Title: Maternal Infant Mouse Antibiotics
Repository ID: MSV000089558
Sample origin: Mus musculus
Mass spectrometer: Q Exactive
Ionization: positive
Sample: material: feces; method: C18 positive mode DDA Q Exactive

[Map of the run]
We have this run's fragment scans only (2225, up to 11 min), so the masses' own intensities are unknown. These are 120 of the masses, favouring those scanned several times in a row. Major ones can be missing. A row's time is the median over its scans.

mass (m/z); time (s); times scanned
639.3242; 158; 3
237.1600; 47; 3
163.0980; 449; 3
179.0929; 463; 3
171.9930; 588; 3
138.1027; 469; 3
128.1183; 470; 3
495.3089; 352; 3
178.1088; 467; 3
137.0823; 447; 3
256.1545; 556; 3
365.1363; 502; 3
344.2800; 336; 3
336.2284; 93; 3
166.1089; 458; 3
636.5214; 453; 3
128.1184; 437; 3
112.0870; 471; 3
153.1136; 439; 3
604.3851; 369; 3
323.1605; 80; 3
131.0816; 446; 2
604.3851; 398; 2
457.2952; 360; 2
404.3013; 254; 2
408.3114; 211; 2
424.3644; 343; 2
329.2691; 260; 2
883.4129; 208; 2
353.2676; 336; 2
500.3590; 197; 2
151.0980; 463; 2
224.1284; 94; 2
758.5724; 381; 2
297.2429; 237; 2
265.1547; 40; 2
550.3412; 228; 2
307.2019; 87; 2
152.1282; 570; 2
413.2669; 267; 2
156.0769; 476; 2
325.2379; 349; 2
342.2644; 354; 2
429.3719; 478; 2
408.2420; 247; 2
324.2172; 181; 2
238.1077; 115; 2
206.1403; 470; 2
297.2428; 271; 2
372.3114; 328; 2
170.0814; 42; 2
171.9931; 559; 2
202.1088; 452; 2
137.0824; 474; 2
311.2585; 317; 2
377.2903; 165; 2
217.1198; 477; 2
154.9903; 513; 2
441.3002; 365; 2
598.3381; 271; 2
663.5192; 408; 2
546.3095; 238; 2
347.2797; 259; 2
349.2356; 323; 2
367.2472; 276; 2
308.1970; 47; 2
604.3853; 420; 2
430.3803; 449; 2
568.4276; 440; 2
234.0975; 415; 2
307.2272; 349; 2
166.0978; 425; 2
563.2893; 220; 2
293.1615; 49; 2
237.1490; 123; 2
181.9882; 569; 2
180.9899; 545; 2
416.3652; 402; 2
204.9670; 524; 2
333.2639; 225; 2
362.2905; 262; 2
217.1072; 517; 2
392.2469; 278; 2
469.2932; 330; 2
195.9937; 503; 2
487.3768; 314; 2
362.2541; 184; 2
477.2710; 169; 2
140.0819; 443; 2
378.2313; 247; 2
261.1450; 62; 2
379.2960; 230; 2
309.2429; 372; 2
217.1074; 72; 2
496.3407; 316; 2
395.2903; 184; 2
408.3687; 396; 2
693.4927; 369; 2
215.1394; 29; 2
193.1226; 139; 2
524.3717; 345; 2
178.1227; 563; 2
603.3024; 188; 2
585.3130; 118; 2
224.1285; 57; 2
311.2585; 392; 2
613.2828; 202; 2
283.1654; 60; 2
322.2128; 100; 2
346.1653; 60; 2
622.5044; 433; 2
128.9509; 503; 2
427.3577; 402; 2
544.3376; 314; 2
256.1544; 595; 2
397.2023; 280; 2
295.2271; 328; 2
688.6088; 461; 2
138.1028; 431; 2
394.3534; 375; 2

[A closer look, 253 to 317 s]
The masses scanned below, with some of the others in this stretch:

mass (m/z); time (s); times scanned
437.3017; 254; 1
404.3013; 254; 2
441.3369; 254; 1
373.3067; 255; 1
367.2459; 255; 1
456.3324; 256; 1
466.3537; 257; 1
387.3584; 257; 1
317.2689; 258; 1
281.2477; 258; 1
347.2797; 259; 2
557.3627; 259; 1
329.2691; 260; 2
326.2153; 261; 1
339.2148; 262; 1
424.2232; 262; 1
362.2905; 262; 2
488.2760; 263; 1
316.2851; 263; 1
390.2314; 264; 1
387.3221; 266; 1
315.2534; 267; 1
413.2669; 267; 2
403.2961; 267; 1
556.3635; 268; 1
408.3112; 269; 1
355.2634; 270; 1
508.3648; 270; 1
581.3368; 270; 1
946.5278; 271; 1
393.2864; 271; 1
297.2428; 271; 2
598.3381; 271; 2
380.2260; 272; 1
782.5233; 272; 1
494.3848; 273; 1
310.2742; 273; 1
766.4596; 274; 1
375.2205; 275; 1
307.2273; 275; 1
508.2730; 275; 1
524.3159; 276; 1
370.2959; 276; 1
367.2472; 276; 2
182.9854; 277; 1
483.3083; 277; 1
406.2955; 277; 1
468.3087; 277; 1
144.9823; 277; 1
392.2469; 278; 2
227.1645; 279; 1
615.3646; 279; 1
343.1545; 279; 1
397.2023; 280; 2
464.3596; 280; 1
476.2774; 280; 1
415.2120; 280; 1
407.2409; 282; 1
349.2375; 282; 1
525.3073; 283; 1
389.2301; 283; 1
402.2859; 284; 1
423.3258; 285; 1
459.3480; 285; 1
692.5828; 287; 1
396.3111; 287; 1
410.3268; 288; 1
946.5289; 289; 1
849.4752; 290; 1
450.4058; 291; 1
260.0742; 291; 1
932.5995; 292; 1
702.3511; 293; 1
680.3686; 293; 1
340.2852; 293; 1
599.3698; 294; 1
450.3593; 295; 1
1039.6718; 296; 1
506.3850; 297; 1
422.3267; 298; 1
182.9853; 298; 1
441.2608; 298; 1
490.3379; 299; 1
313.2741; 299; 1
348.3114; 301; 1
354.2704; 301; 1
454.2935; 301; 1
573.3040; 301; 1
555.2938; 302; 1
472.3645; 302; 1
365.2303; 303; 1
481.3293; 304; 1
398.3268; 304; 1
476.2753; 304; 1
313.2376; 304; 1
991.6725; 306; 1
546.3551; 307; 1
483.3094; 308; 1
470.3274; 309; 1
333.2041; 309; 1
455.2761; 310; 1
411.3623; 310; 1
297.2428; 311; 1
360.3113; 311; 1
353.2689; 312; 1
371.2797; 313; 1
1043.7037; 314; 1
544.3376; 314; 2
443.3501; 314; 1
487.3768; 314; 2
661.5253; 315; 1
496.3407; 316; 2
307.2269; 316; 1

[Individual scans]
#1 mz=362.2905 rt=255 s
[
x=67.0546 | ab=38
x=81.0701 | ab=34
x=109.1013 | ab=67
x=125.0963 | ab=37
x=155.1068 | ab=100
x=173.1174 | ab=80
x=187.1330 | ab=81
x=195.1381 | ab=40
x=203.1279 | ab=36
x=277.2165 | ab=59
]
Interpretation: Ion C19H40NO5+, likely [M+NH4]+ of C19H36O5; structure open. Likely class: Fatty Acyls.
Assigned peaks: 67.0546 = C5H7+; 81.0701 = C6H9+; 109.1013 = C8H13+; 125.0963 = C8H13O+; 155.1068 = C9H15O2+; 173.1174 = C9H17O3+ (loss of C10H23NO2); 187.1330 = C10H19O3+ (loss of C9H21NO2); 195.1381 = C12H19O2+; 203.1279 = C10H19O4+ (loss of C9H21NO); 277.2165 = C18H29O2+

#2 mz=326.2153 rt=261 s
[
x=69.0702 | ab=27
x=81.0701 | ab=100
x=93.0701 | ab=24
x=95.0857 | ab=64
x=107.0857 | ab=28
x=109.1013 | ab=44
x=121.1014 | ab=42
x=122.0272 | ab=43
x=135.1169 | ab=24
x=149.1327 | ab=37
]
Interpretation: Tentatively S-farnesylcysteine, CC(C)=CCCC(C)=CCCC(C)=CCSCC(N)C(=O)O (C18H31NO2S, [M+H]+). Likely class: Prenol lipids.
Assigned peaks: 69.0702 = C5H9+; 81.0701 = C6H9+; 93.0701 = C7H9+; 95.0857 = C7H11+; 107.0857 = C8H11+; 109.1013 = C8H13+; 122.0272 = C3H8NO2S+; 135.1169 = C10H15+ (loss of C8H17NO2S); 149.1327 = C11H17+ (loss of C7H15NO2S)
Structure candidates for C18H31NO2S [M+H]+, most likely first: S-farnesylcysteine, CC(C)=CCCC(C)=CCCC(C)=CCSCC(N)C(=O)O 68%; CC(C)=CCCC(C)=CCCC(C)=CCNC(CS)C(=O)O 8%; not listed 24%

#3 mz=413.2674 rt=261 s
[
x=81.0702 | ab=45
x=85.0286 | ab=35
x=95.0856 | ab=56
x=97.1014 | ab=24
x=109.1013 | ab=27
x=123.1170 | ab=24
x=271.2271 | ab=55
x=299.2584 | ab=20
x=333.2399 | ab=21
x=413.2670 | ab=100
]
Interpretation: Ion formula probably C24H38NaO4+. This ion alone may not settle the call.
Assigned peaks: 81.0702 = C6H9+; 85.0286 = C4H5O2+; 95.0856 = C7H11+; 97.1014 = C7H13+; 109.1013 = C8H13+; 123.1170 = C9H15+; 271.2271 = C16H31O3+ (loss of C8H7NaO); 299.2584 = C18H35O3+ (loss of C6H3NaO); 333.2399 = C19H34NaO3+ (loss of C5H4O); 413.2670 = C24H38NaO4+ (precursor)

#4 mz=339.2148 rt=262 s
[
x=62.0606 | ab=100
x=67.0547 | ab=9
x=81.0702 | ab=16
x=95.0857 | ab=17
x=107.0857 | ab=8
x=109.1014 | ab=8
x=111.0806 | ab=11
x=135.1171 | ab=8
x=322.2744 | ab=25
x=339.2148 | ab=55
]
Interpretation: Ion formula probably C17H32NaO5+. This scan alone may not settle the call. Some main peaks are unassigned, so the spectrum may be mixed.

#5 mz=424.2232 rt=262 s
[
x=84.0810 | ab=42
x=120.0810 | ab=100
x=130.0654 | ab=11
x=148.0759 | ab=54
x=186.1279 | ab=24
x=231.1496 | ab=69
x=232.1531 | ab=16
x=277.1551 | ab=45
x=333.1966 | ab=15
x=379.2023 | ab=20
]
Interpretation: Ion C24H30N3O4+, likely [M+H]+ of C24H29N3O4; structure open. Likely class: Carboxylic acids and derivatives.
Assigned peaks: 84.0810 = C5H10N+; 120.0810 = C8H10N+; 130.0654 = C9H8N+; 148.0759 = C9H10NO+; 186.1279 = C13H16N+; 231.1496 = C14H19N2O+ (loss of C10H11NO3); 277.1551 = C15H21N2O3+ (loss of C9H9NO); 333.1966 = C22H25N2O+ (loss of C2H5NO3); 379.2023 = C23H27N2O3+ (loss of CH3NO)

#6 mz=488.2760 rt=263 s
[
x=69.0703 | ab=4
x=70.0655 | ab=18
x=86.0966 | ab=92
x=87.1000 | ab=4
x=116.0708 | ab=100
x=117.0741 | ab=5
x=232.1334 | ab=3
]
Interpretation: Ion formula probably C26H38N3O6+. Likely class: Carboxylic acids and derivatives.
Assigned peaks: 69.0703 = C5H9+; 70.0655 = C4H8N+; 86.0966 = C5H12N+; 116.0708 = C5H10NO2+

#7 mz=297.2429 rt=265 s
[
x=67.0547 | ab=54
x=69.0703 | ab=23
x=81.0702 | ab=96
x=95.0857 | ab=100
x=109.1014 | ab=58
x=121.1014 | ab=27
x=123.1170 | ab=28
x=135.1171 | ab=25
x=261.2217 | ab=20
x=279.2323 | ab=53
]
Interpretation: Tentatively the lipid FA 18:1;O2 (C18H34O4, [M+H-H2O]+).
Assigned peaks: 67.0547 = C5H7+; 69.0703 = C5H9+; 81.0702 = C6H9+; 95.0857 = C7H11+; 109.1014 = C8H13+ (loss of C10H20O3); 123.1170 = C9H15+ (loss of C9H18O3); 135.1171 = C10H15+ (loss of C8H18O3); 261.2217 = C18H29O+ (loss of 2 H2O); 279.2323 = C18H31O2+ (loss of H2O)

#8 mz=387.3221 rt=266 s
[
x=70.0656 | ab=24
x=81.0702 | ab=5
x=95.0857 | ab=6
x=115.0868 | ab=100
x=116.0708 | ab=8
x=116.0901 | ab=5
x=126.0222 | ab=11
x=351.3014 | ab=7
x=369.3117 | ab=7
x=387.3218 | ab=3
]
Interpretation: Tentatively 3-hydroxyhexadecanoyl ornithine, CCCCCCCCCCCCCC(O)CC(=O)NC(CCCN)C(=O)O or a related isomer (C21H42N2O4, [M+H]+). Likely class: Carboxylic acids and derivatives.
Assigned peaks: 70.0656 = C4H8N+; 81.0702 = C6H9+; 95.0857 = C7H11+; 115.0868 = C5H11N2O+; 116.0708 = C5H10NO2+; 351.3014 = C21H39N2O2+ (loss of 2 H2O); 369.3117 = C21H41N2O3+ (loss of H2O); 387.3218 = C21H43N2O4+ (precursor)

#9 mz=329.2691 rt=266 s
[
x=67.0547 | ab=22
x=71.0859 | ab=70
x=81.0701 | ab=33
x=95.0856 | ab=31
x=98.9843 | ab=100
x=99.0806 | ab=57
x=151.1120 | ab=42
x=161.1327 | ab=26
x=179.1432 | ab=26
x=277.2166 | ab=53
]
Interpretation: Composition C19H37O4+; not identified further.
Assigned peaks: 67.0547 = C5H7+; 71.0859 = C5H11+; 81.0701 = C6H9+; 95.0856 = C7H11+; 99.0806 = C6H11O+; 151.1120 = C10H15O+; 161.1327 = C12H17+; 179.1432 = C12H19O+; 277.2166 = C18H29O2+

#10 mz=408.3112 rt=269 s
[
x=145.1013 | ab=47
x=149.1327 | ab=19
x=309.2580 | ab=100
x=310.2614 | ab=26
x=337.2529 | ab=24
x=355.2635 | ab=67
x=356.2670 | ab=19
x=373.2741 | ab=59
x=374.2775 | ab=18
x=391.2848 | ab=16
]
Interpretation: C24H38O4, [M+NH4]+: 12-Ketolithocholic acid or an isomer (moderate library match). CC(CCC(=O)O)C1CCC2C3CCC4CC(O)CCC4(C)C3CC(=O)C12C. (Lipids and lipid-like molecules / Steroids and steroid derivatives).
Assigned peaks: 145.1013 = C11H13+; 149.1327 = C11H17+; 309.2580 = C23H33+; 337.2529 = C24H33O+; 355.2635 = C24H35O2+ (loss of 2 H2O + NH3); 373.2741 = C24H37O3+ (loss of H2O + NH3); 391.2848 = C24H39O4+ (loss of NH3)

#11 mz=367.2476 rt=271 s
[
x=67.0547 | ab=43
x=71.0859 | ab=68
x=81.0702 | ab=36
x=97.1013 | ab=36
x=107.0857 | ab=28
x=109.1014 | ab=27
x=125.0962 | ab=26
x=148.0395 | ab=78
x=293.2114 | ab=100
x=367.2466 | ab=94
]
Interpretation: Composition C21H35O5+; not identified further. This scan alone may not settle the call.
Assigned peaks: 67.0547 = C5H7+; 71.0859 = C5H11+; 81.0702 = C6H9+; 97.1013 = C7H13+; 107.0857 = C8H11+; 109.1014 = C8H13+; 125.0962 = C8H13O+; 293.2114 = C18H29O3+ (loss of C3H6O2); 367.2466 = C21H35O5+ (precursor)

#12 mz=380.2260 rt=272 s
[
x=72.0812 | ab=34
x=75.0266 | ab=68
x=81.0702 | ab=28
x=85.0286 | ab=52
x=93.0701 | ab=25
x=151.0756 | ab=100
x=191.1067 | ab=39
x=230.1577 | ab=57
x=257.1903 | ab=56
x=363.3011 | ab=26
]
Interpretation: Ranked ion formulas (unconfirmed): C21H34NO3S+ 0.81. If right, neutral C21H33NO3S, [M+H]+. If C21H34NO3S+: fragment formulas: 257.1903 C18H25O+, 230.1577 C12H24NOS+, 191.1067 C12H15O2+, 151.0756 C9H11O2+, 93.0701 C7H9+, 85.0286 C4H5O2+, 81.0702 C6H9+, 75.0266 C3H7S+, 72.0812 C4H10N+.

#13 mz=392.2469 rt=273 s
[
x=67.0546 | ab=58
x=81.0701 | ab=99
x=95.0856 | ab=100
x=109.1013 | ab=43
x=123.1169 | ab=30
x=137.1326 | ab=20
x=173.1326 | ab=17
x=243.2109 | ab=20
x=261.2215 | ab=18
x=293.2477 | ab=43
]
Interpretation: Ion C19H38NO5S+, likely [M+NH4]+ of C19H34O5S; structure open.
Assigned peaks: 67.0546 = C5H7+; 81.0701 = C6H9+; 95.0856 = C7H11+; 109.1013 = C8H13+; 123.1169 = C9H15+; 137.1326 = C10H17+; 173.1326 = C13H17+; 243.2109 = C18H27+; 261.2215 = C18H29O+; 293.2477 = C19H33O2+

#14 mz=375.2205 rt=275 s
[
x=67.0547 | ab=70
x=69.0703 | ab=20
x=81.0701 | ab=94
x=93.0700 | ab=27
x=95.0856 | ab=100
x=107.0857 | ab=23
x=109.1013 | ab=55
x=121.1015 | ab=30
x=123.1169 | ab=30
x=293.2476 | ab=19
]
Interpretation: Appears at about the same time as scan 13, and the two masses fit one molecule, C19H34O5S, as [M+NH4]+ there and [M+H]+ here. The ion is then C19H35O5S+.
Assigned peaks: 67.0547 = C5H7+; 69.0703 = C5H9+; 81.0701 = C6H9+; 93.0700 = C7H9+; 95.0856 = C7H11+; 107.0857 = C8H11+; 109.1013 = C8H13+; 123.1169 = C9H15+; 293.2476 = C19H33O2+ (loss of H2O3S)

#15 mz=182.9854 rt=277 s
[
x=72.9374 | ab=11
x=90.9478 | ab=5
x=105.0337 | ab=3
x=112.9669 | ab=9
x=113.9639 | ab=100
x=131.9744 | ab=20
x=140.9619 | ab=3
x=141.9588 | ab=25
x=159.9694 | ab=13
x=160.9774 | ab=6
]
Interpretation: Likely inorganic or metal-containing ion.

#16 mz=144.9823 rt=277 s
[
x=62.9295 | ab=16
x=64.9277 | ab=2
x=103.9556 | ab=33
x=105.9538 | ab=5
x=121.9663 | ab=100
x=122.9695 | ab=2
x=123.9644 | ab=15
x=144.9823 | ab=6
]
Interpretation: Likely inorganic or metal-containing ion.

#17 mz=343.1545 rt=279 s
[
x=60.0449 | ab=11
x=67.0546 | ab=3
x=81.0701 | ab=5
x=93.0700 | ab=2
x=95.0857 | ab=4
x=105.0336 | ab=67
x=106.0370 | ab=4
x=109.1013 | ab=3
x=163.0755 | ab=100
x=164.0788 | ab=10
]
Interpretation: Tentatively Di(propylene glycol) dibenzoate, CC(COCC(C)OC(=O)c1ccccc1)OC(=O)c1ccccc1 (C20H22O5, [M+H]+). Likely class: Benzene and substituted derivatives.
Assigned peaks: 81.0701 = C6H9+; 95.0857 = C7H11+; 105.0336 = C7H5O+; 163.0755 = C10H11O2+ (loss of C10H12O3)
Structure candidates for C20H22O5 [M+H]+, most likely first: Di(propylene glycol) dibenzoate, CC(COCC(C)OC(=O)c1ccccc1)OC(=O)c1ccccc1 59%; 2-(2-benzoyloxypropoxy)propyl benzoate, CC(COC(=O)c1ccccc1)OCC(C)OC(=O)c1ccccc1 11%; 3-(3-benzoyloxypropoxy)propyl benzoate, O=C(OCCCOCCCOC(=O)c1ccccc1)c1ccccc1 10%; 2-(1-benzoyloxypropan-2-yloxy)propyl benzoate, CC(COC(=O)c1ccccc1)OC(C)COC(=O)c1ccccc1 9%; not listed 11%

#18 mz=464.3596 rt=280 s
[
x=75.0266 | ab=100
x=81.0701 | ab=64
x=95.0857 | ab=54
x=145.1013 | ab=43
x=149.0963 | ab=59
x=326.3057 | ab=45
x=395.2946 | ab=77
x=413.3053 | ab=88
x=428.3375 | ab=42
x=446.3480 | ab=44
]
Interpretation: Neutral losses: 2 H2O to 428.3375. By mass alone: 149.0963 C10H13O+, 145.1013 C11H13+, 95.0857 C7H11+, 81.0701 C6H9+.

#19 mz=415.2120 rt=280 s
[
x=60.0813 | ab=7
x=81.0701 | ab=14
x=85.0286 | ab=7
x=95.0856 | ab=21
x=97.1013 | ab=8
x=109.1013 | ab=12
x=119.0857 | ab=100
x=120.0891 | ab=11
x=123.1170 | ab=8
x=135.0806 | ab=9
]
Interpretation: Ion C24H31O6+, likely [M+H]+ of C24H30O6; structure open.
Assigned peaks: 81.0701 = C6H9+; 85.0286 = C4H5O2+; 95.0856 = C7H11+; 97.1013 = C7H13+; 109.1013 = C8H13+; 119.0857 = C9H11+; 123.1170 = C9H15+; 135.0806 = C9H11O+

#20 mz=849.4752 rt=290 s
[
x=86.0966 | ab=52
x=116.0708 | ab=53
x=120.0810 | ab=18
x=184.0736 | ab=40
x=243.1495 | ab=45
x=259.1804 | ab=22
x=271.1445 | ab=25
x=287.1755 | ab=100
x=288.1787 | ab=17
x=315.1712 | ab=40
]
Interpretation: By mass alone: 120.0810 C8H10N+, 116.0708 C5H10NO2+, 86.0966 C5H12N+.

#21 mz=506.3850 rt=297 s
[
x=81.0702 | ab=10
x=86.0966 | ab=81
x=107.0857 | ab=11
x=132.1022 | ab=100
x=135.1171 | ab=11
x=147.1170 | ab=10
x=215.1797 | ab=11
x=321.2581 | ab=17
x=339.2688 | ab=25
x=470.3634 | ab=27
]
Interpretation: Ion C30H52NO5+, likely [M+H]+ of C30H51NO5; structure open. Likely class: Steroids and steroid derivatives.
Assigned peaks: 81.0702 = C6H9+; 86.0966 = C5H12N+; 107.0857 = C8H11+; 132.1022 = C6H14NO2+; 135.1171 = C10H15+; 147.1170 = C11H15+; 215.1797 = C16H23+; 470.3634 = C30H48NO3+ (loss of 2 H2O)
Structure candidates for C30H51NO5 [M+H]+, most likely first: leucinodeoxycholic acid, CC(C)CC(NC(=O)CCC(C)C1CCC2C3CCC4CC(O)CCC4(C)C3CC(O)C12C)C(=O)O 49%; Ile-DCA, CCC(C)C(NC(=O)CCC(C)C1CCC2C3CCC4CC(O)CCC4(C)C3CC(O)C12C)C(=O)O 11%; Leucine conjugated chenodeoxycholic acid, CC(C)CC(NC(=O)CCC(C)C1CCC2C3C(O)CC4CC(O)CCC4(C)C3CCC12C)C(=O)O 3%; not listed 37%

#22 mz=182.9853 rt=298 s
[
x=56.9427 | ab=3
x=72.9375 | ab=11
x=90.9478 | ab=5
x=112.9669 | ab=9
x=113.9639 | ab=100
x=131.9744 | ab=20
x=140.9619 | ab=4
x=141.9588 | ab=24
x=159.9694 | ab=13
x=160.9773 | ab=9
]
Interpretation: Likely inorganic or metal-containing ion.

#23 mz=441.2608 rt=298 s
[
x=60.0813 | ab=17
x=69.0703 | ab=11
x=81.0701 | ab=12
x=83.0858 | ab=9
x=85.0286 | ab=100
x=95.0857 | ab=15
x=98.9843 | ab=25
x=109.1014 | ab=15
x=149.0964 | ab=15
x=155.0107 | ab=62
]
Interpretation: Tentatively the lipid LPG O-14:1 (C20H41O8P, [M+H]+). This scan alone may not settle the call.
Assigned peaks: 69.0703 = C5H9+; 81.0701 = C6H9+; 83.0858 = C6H11+; 85.0286 = C4H5O2+; 95.0857 = C7H11+; 98.9843 = H4O4P+; 109.1014 = C8H13+; 149.0964 = C10H13O+; 155.0107 = C3H8O5P+

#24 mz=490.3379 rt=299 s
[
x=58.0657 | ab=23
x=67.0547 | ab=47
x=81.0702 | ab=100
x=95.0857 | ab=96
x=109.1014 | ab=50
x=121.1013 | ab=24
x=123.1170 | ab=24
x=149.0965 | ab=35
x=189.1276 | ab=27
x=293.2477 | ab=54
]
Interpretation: Ion formula probably C25H48NO8+. This scan alone may not settle the call.
Assigned peaks: 67.0547 = C5H7+; 81.0702 = C6H9+; 95.0857 = C7H11+; 109.1014 = C8H13+; 123.1170 = C9H15+; 149.0965 = C10H13O+; 189.1276 = C13H17O+; 293.2477 = C19H33O2+ (loss of C6H15NO6)

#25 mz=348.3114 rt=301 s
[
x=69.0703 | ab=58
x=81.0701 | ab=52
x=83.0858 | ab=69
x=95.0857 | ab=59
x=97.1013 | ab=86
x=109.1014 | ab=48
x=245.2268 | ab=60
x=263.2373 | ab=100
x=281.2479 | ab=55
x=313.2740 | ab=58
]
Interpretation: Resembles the [M+NH4]+ spectrum of Neodihydroprotolichesterinic acid (CC1C(=O)OC(CCCCCCCCCC(C)(C)C)C1C(=O)O, m/z 344.2795); the precursor differs by +H4. So [M+NH4]+ of C19H38O4. The link is tentative.
Assigned peaks: 69.0703 = C5H9+; 81.0701 = C6H9+; 83.0858 = C6H11+; 95.0857 = C7H11+; 97.1013 = C7H13+; 109.1014 = C8H13+; 245.2268 = C18H29+; 263.2373 = C18H31O+; 281.2479 = C18H33O2+; 313.2740 = C19H37O3+ (loss of H2O + NH3)

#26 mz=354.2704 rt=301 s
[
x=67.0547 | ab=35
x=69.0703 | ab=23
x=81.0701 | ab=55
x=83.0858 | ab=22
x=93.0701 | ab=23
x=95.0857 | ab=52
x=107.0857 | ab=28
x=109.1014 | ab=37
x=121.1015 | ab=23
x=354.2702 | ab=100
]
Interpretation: By mass alone: 109.1014 C8H13+, 107.0857 C8H11+, 95.0857 C7H11+, 93.0701 C7H9+, 83.0858 C6H11+, 81.0701 C6H9+, 69.0703 C5H9+, 67.0547 C5H7+.

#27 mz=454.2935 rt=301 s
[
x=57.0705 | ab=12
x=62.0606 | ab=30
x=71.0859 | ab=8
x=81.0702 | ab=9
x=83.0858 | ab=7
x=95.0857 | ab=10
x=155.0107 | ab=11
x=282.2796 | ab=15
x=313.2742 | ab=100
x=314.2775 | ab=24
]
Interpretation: lysophosphatidylethanolamine; LPE 16:0; C21H44NO7P; [M+H]+.
Assigned peaks: 57.0705 = C4H9+; 62.0606 = C2H8NO+; 71.0859 = C5H11+; 81.0702 = C6H9+; 83.0858 = C6H11+; 95.0857 = C7H11+; 155.0107 = C3H8O5P+; 282.2796 = C18H36NO+ (loss of C3H9O6P); 313.2742 = C19H37O3+ (loss of C2H8NO4P)

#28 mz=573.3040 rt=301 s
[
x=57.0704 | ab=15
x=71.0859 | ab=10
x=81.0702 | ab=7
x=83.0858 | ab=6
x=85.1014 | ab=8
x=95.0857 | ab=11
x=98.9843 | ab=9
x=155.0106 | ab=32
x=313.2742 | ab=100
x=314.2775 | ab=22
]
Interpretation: Probably LPI 16:0, C25H49O12P, as [M+H]+.
Assigned peaks: 57.0704 = C4H9+; 71.0859 = C5H11+; 81.0702 = C6H9+; 83.0858 = C6H11+; 85.1014 = C6H13+; 95.0857 = C7H11+; 98.9843 = H4O4P+; 155.0106 = C3H8O5P+; 313.2742 = C19H37O3+

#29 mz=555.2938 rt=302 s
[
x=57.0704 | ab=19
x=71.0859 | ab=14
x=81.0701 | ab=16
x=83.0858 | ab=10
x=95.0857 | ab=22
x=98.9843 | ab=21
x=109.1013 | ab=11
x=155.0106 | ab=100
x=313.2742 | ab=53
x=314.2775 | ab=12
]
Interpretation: Comes out with scan 28, and together they fit one molecule, C25H49O12P, as [M+H]+ there and [M+H-H2O]+ here. Probably LPI 16:0, C25H49O12P, as [M+H-H2O]+.
Assigned peaks: 57.0704 = C4H9+; 71.0859 = C5H11+; 81.0701 = C6H9+; 83.0858 = C6H11+; 95.0857 = C7H11+; 98.9843 = H4O4P+; 109.1013 = C8H13+; 155.0106 = C3H8O5P+; 313.2742 = C19H37O3+

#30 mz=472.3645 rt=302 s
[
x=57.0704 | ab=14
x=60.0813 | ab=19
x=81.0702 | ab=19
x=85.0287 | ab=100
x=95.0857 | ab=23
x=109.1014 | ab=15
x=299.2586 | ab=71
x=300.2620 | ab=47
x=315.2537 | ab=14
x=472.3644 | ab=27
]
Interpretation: Level 3: CAR 19:1;O2 | C26H49NO6 | [M+H]+. Only the carbons, unsaturation and extra oxygens of the chain are known.
Assigned peaks: 57.0704 = C4H9+; 60.0813 = C3H10N+; 81.0702 = C6H9+; 85.0287 = C4H5O2+; 95.0857 = C7H11+; 109.1014 = C8H13+; 299.2586 = C18H35O3+ (loss of C8H15NO3); 315.2537 = C18H35O4+ (loss of C8H15NO2); 472.3644 = C26H50NO6+ (precursor)

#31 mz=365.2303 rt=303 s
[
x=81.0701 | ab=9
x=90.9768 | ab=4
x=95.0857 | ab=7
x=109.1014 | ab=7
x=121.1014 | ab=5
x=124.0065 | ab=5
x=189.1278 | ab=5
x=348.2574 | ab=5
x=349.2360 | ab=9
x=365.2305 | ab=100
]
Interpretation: Ion formula probably C19H34NaO5+. This scan alone may not settle the call.
Assigned peaks: 81.0701 = C6H9+; 95.0857 = C7H11+; 109.1014 = C8H13+; 189.1278 = C13H17O+; 365.2305 = C19H34NaO5+ (precursor)

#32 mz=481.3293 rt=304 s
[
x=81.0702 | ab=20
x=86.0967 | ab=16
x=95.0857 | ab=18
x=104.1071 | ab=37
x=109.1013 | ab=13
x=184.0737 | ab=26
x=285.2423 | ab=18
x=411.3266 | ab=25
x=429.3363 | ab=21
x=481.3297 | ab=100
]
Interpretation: By mass alone: 109.1013 C8H13+, 104.1071 C5H14NO+, 95.0857 C7H11+, 86.0967 C5H12N+, 81.0702 C6H9+.

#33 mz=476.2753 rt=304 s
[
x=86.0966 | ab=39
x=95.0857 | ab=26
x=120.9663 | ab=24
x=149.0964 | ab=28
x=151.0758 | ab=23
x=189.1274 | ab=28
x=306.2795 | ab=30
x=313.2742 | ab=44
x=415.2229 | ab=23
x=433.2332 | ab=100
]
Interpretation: Comes out with scan 27, and together they fit one molecule, C21H44NO7P, as [M+H]+ there and [M+Na]+ here. Probably LPE 16:0, C21H44NO7P, as [M+Na]+.
Assigned peaks: 86.0966 = C5H12N+; 95.0857 = C7H11+; 149.0964 = C10H13O+; 151.0758 = C9H11O2+; 189.1274 = C13H17O+; 306.2795 = C20H36NO+; 313.2742 = C19H37O3+ (loss of C2H7NNaO4P); 415.2229 = C19H37NaO6P+ (loss of C2H7NO); 433.2332 = C19H39NaO7P+ (loss of C2H5N)

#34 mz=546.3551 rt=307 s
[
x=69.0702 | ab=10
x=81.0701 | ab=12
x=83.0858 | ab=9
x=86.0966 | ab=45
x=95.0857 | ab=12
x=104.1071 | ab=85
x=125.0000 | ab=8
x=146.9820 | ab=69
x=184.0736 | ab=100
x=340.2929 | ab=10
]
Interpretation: Composition C28H53NO7P+; not identified further. Likely class: Glycerophospholipids.
Assigned peaks: 69.0702 = C5H9+; 81.0701 = C6H9+; 83.0858 = C6H11+; 86.0966 = C5H12N+; 95.0857 = C7H11+; 104.1071 = C5H14NO+; 125.0000 = C2H6O4P+; 184.0736 = C5H15NO4P+

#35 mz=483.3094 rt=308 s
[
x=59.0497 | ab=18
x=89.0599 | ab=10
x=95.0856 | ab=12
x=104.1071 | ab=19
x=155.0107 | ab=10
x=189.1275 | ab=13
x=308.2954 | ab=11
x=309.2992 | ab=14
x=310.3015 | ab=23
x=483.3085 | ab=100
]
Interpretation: By mass alone: 104.1071 C5H14NO+, 95.0856 C7H11+, 89.0599 C4H9O2+, 59.0497 C3H7O+.

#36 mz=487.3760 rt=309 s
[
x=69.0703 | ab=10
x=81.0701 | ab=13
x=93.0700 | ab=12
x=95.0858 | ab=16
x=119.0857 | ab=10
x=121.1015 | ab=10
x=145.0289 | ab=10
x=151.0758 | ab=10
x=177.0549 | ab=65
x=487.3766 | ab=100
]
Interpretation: By mass alone: 151.0758 C9H11O2+, 119.0857 C9H11+, 95.0858 C7H11+, 93.0700 C7H9+, 81.0701 C6H9+, 69.0703 C5H9+.

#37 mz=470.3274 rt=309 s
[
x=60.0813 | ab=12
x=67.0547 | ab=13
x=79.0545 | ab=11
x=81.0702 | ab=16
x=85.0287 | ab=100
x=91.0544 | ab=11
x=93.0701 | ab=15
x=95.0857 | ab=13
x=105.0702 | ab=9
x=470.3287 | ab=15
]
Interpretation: Composition C29H44NO4+; not identified further. Likely class: Fatty Acyls.
Assigned peaks: 60.0813 = C3H10N+; 67.0547 = C5H7+; 79.0545 = C6H7+; 81.0702 = C6H9+; 85.0287 = C4H5O2+; 91.0544 = C7H7+; 93.0701 = C7H9+; 95.0857 = C7H11+; 105.0702 = C8H9+; 470.3287 = C29H44NO4+ (precursor)

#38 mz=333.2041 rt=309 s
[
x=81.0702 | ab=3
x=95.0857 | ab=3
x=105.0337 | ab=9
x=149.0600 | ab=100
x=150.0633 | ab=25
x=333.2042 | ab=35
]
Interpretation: Ion formula probably C18H30NaO4+. This spectrum alone may not be enough to confirm it.
Assigned peaks: 105.0337 = C7H5O+; 149.0600 = C9H9O2+; 333.2042 = C18H30NaO4+ (precursor)

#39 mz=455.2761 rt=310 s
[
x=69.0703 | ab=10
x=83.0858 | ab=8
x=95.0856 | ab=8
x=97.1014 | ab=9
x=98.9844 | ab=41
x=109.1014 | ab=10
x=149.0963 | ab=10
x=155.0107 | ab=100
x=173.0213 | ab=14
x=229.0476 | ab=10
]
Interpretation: Tentatively the lipid LPG O-15:1 (C21H43O8P, [M+H]+).
Assigned peaks: 69.0703 = C5H9+; 83.0858 = C6H11+; 95.0856 = C7H11+; 97.1014 = C7H13+; 98.9844 = H4O4P+; 109.1014 = C8H13+; 149.0963 = C10H13O+; 155.0107 = C3H8O5P+; 173.0213 = C3H10O6P+; 229.0476 = C6H14O7P+

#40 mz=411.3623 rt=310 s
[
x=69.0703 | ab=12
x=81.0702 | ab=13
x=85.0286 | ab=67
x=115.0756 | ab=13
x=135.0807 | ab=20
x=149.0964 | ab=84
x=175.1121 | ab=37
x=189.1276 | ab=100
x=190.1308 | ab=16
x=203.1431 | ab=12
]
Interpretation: Tentatively CC(C)=CCCC(C)CCCC(C)=CCCC1(C)CCc2cc(C)c(C)c(C)c2O1 or a related isomer (C29H46O, [M+H]+). Likely class: Prenol lipids.
Assigned peaks: 69.0703 = C5H9+; 81.0702 = C6H9+; 135.0807 = C9H11O+; 149.0964 = C10H13O+; 175.1121 = C12H15O+; 189.1276 = C13H17O+; 203.1431 = C14H19O+
Structure candidates, most likely first: CC(C)=CCCC(C)CCCC(C)=CCCC1(C)CCc2cc(C)c(C)c(C)c2O1 as [M+H]+ 9%; CC(C)=CCCC(C)CCCC(C)CCCC1(C)CCc2c(C)c(O)c(C)c(C)c2O1 as [M+H-H2O]+ 6%; CC(C)=CCCC(C)CCCC(C)=CCCC1(C)CCc2c(C)cc(C)c(C)c2O1 as [M+H]+ (in silico) 3%; not listed 82%

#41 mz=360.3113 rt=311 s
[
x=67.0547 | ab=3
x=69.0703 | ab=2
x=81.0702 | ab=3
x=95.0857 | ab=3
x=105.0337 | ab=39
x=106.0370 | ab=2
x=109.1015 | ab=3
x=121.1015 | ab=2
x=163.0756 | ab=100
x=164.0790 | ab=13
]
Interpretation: Composition C20H42NO4+; not identified further. This ion alone may not settle the call.

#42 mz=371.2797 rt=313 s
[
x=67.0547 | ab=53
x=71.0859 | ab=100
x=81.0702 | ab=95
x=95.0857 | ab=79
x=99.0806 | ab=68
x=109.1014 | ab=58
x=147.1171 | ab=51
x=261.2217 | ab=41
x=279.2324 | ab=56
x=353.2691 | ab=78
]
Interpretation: Ion C21H39O5+, likely [M+H]+ of C21H38O5; structure open.
Assigned peaks: 67.0547 = C5H7+; 71.0859 = C5H11+; 81.0702 = C6H9+; 95.0857 = C7H11+; 99.0806 = C6H11O+; 109.1014 = C8H13+; 147.1171 = C11H15+; 261.2217 = C18H29O+; 279.2324 = C18H31O2+ (loss of C3H8O3); 353.2691 = C21H37O4+ (loss of H2O)

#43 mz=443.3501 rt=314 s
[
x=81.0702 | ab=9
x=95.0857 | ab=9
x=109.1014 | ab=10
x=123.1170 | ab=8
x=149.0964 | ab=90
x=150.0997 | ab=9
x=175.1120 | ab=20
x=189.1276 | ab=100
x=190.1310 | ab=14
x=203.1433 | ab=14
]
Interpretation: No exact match. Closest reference: FA 18:1 amide of lysine ([M+H]+ 411.3581), shifted by +31.9898 (+O2). Ion C24H47N2O5+, neutral C24H46N2O5. Treat the relationship as a lead only.
Assigned peaks: 81.0702 = C6H9+; 95.0857 = C7H11+; 109.1014 = C8H13+; 123.1170 = C9H15+; 149.0964 = C10H13O+; 175.1120 = C12H15O+; 189.1276 = C13H17O+; 203.1433 = C14H19O+

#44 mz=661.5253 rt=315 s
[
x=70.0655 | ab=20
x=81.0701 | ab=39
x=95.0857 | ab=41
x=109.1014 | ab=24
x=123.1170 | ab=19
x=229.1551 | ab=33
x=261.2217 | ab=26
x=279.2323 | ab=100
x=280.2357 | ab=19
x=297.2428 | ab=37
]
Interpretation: By mass alone: 123.1170 C9H15+, 109.1014 C8H13+, 95.0857 C7H11+, 81.0701 C6H9+, 70.0655 C4H8N+.

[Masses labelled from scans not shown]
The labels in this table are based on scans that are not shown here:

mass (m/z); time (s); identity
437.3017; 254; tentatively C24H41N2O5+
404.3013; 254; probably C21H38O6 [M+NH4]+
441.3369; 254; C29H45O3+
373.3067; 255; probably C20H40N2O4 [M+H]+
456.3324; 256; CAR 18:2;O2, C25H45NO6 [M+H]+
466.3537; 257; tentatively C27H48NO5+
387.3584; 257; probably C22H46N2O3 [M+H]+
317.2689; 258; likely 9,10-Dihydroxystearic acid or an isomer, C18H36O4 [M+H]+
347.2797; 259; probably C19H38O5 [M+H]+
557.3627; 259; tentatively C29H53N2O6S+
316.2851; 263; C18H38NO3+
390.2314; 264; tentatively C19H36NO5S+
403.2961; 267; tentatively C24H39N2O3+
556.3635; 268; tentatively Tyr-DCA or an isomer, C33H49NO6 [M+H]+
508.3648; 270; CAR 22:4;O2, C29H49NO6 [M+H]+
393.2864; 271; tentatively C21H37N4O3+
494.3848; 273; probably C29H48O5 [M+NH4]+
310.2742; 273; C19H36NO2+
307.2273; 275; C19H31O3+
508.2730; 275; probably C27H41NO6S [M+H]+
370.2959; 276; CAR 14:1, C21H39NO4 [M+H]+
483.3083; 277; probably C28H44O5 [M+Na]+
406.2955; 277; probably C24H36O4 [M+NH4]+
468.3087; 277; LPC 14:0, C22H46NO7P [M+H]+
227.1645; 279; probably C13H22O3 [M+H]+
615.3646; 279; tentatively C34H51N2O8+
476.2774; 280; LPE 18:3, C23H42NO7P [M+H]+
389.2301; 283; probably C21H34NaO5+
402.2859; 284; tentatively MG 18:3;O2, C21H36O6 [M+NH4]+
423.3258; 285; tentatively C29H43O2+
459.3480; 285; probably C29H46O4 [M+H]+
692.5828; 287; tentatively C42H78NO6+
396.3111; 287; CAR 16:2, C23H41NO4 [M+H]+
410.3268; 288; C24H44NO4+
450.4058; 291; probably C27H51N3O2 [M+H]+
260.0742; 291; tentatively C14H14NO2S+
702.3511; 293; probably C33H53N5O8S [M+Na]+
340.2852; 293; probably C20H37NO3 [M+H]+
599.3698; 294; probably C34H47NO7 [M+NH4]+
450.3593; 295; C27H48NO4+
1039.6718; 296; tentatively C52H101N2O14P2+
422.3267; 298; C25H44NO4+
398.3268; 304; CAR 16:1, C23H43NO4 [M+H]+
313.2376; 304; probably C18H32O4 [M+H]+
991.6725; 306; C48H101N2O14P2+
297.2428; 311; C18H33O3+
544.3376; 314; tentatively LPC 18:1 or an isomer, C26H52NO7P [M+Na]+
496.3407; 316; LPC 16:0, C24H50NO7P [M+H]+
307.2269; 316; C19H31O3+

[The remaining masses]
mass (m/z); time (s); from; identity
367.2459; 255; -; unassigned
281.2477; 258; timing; probably [M+H-2H2O]+ of the molecule that gives 317.2689 (likely 9,10-Dihydroxystearic acid or an isomer)
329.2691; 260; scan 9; C19H37O4+
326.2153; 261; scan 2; tentatively S-farnesylcysteine, C18H31NO2S [M+H]+
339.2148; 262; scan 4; tentatively C17H32NaO5+ (the spectrum may be mixed)
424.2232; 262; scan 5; probably C24H29N3O4 [M+H]+
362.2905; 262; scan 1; probably C19H36O5 [M+NH4]+
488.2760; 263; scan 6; tentatively C26H38N3O6+
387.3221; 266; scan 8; tentatively 3-hydroxyhexadecanoyl ornithine or an isomer, C21H42N2O4 [M+H]+
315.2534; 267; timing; probably [M+H]+ of the molecule that gives 297.2428 (tentatively FA 18:1;O2)
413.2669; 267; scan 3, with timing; probably [M+Na]+ of the molecule that gives 408.3112 (tentatively 12-Ketolithocholic acid or an isomer)
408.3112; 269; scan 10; tentatively 12-Ketolithocholic acid or an isomer, C24H38O4 [M+NH4]+
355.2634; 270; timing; probably [M+H-2H2O]+ of the molecule that gives 408.3112 (tentatively 12-Ketolithocholic acid or an isomer)
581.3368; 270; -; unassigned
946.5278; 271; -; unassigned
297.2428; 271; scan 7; tentatively FA 18:1;O2, C18H34O4 [M+H-H2O]+
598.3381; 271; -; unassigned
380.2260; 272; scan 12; unassigned
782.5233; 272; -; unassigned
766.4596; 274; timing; probably [2M+NH4]+ of the molecule that gives 392.2469 (C19H34O5S)
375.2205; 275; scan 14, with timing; probably [M+H]+ of the molecule that gives 392.2469 (C19H34O5S)
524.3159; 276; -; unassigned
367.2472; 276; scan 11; probably C21H35O5+
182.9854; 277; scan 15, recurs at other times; probably an inorganic or metal-containing ion (perhaps background, or a peak's tail)
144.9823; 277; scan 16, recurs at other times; probably an inorganic or metal-containing ion (perhaps background, or a peak's tail)
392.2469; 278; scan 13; probably C19H34O5S [M+NH4]+
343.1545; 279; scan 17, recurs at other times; tentatively Di(propylene glycol) dibenzoate, C20H22O5 [M+H]+, usually a lab contaminant (perhaps background, or a peak's tail)
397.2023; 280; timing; probably [M+Na]+ of the molecule that gives 392.2469 (C19H34O5S)
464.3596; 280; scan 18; unassigned
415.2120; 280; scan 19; probably C24H30O6 [M+H]+
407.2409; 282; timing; probably [M+Na]+ of the molecule that gives 402.2859 (tentatively MG 18:3;O2)
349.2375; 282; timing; probably [M+H-2H2O]+ of the molecule that gives 402.2859 (tentatively MG 18:3;O2)
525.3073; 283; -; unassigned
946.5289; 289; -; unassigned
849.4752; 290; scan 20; unassigned
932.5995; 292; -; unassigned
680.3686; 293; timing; probably [M+H]+ of the molecule that gives 702.3511 (C33H53N5O8S)
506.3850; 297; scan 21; probably C30H51NO5 [M+H]+
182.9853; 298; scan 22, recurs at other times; probably an inorganic or metal-containing ion (perhaps background, or a peak's tail)
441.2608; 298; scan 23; tentatively LPG O-14:1, C20H41O8P [M+H]+
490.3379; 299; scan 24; tentatively C25H48NO8+
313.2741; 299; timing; probably [M+H-H2O]+ of the molecule that gives 348.3114 (C19H38O4)
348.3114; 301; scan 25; probably C19H38O4 [M+NH4]+
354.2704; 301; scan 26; unassigned
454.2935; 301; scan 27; LPE 16:0, C21H44NO7P [M+H]+
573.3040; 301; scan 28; likely LPI 16:0, C25H49O12P [M+H]+
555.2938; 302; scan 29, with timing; probably [M+H-H2O]+ of the molecule that gives 573.3040 (likely LPI 16:0)
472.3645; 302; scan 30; CAR 19:1;O2, C26H49NO6 [M+H]+
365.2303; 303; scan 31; tentatively C19H34NaO5+
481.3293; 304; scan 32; unassigned
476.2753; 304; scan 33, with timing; probably [M+Na]+ of the molecule that gives 454.2935 (LPE 16:0)
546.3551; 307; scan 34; C28H53NO7P+
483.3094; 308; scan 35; unassigned
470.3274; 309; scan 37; C29H44NO4+
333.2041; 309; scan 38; tentatively C18H30NaO4+
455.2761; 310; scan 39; tentatively LPG O-15:1, C21H43O8P [M+H]+
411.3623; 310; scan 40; tentatively CC(C)=CCCC(C)CCCC(C)=CCCC1(C)CCc2cc(C)c(C)c(C)c2O1 or an isomer, C29H46O [M+H]+
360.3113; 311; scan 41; probably C20H42NO4+
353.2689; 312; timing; probably [M+H-H2O]+ of the molecule that gives 371.2797 (C21H38O5)
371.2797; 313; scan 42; probably C21H38O5 [M+H]+
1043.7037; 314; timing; probably [2M+H]+ of the molecule that gives 544.3376 (tentatively LPC 18:1 or an isomer)
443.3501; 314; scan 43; probably C24H46N2O5 [M+H]+
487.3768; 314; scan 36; unassigned
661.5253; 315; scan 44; unassigned

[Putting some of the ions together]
- At 258 s, 2 masses probably come from one molecule, likely 9,10-Dihydroxystearic acid or an isomer (C18H36O4): 317.2689 [M+H]+ and 281.2477 [M+H-2H2O]+.
- At 269 s, 3 masses probably come from one molecule, tentatively 12-Ketolithocholic acid or an isomer (C24H38O4): 408.3112 [M+NH4]+, 413.2669 [M+Na]+ and 355.2634 [M+H-2H2O]+.
- At 271 s, 2 masses probably come from one molecule, tentatively FA 18:1;O2 (C18H34O4): 297.2428 [M+H-H2O]+ and 315.2534 [M+H]+.
- At 278 s, 4 masses probably come from one molecule, C19H34O5S: 392.2469 [M+NH4]+, 375.2205 [M+H]+, 397.2023 [M+Na]+ and 766.4596 [2M+NH4]+.
- At 284 s, 3 masses probably come from one molecule, tentatively MG 18:3;O2 (C21H36O6): 402.2859 [M+NH4]+, 407.2409 [M+Na]+ and 349.2375 [M+H-2H2O]+.
- At 293 s, 2 masses probably come from one molecule, C33H53N5O8S: 702.3511 [M+Na]+ and 680.3686 [M+H]+.
- At 301 s, 2 masses probably come from one molecule, C19H38O4: 348.3114 [M+NH4]+ and 313.2741 [M+H-H2O]+.
- At 301 s, 2 masses probably come from one molecule, LPE 16:0 (C21H44NO7P): 454.2935 [M+H]+ and 476.2753 [M+Na]+.
- At 301 s, 2 masses probably come from one molecule, likely LPI 16:0 (C25H49O12P): 573.3040 [M+H]+ and 555.2938 [M+H-H2O]+.
- At 313 s, 2 masses probably come from one molecule, C21H38O5: 371.2797 [M+H]+ and 353.2689 [M+H-H2O]+.
- At 314 s, 2 masses probably come from one molecule, tentatively LPC 18:1 or an isomer (C26H52NO7P): 544.3376 [M+Na]+ and 1043.7037 [2M+H]+.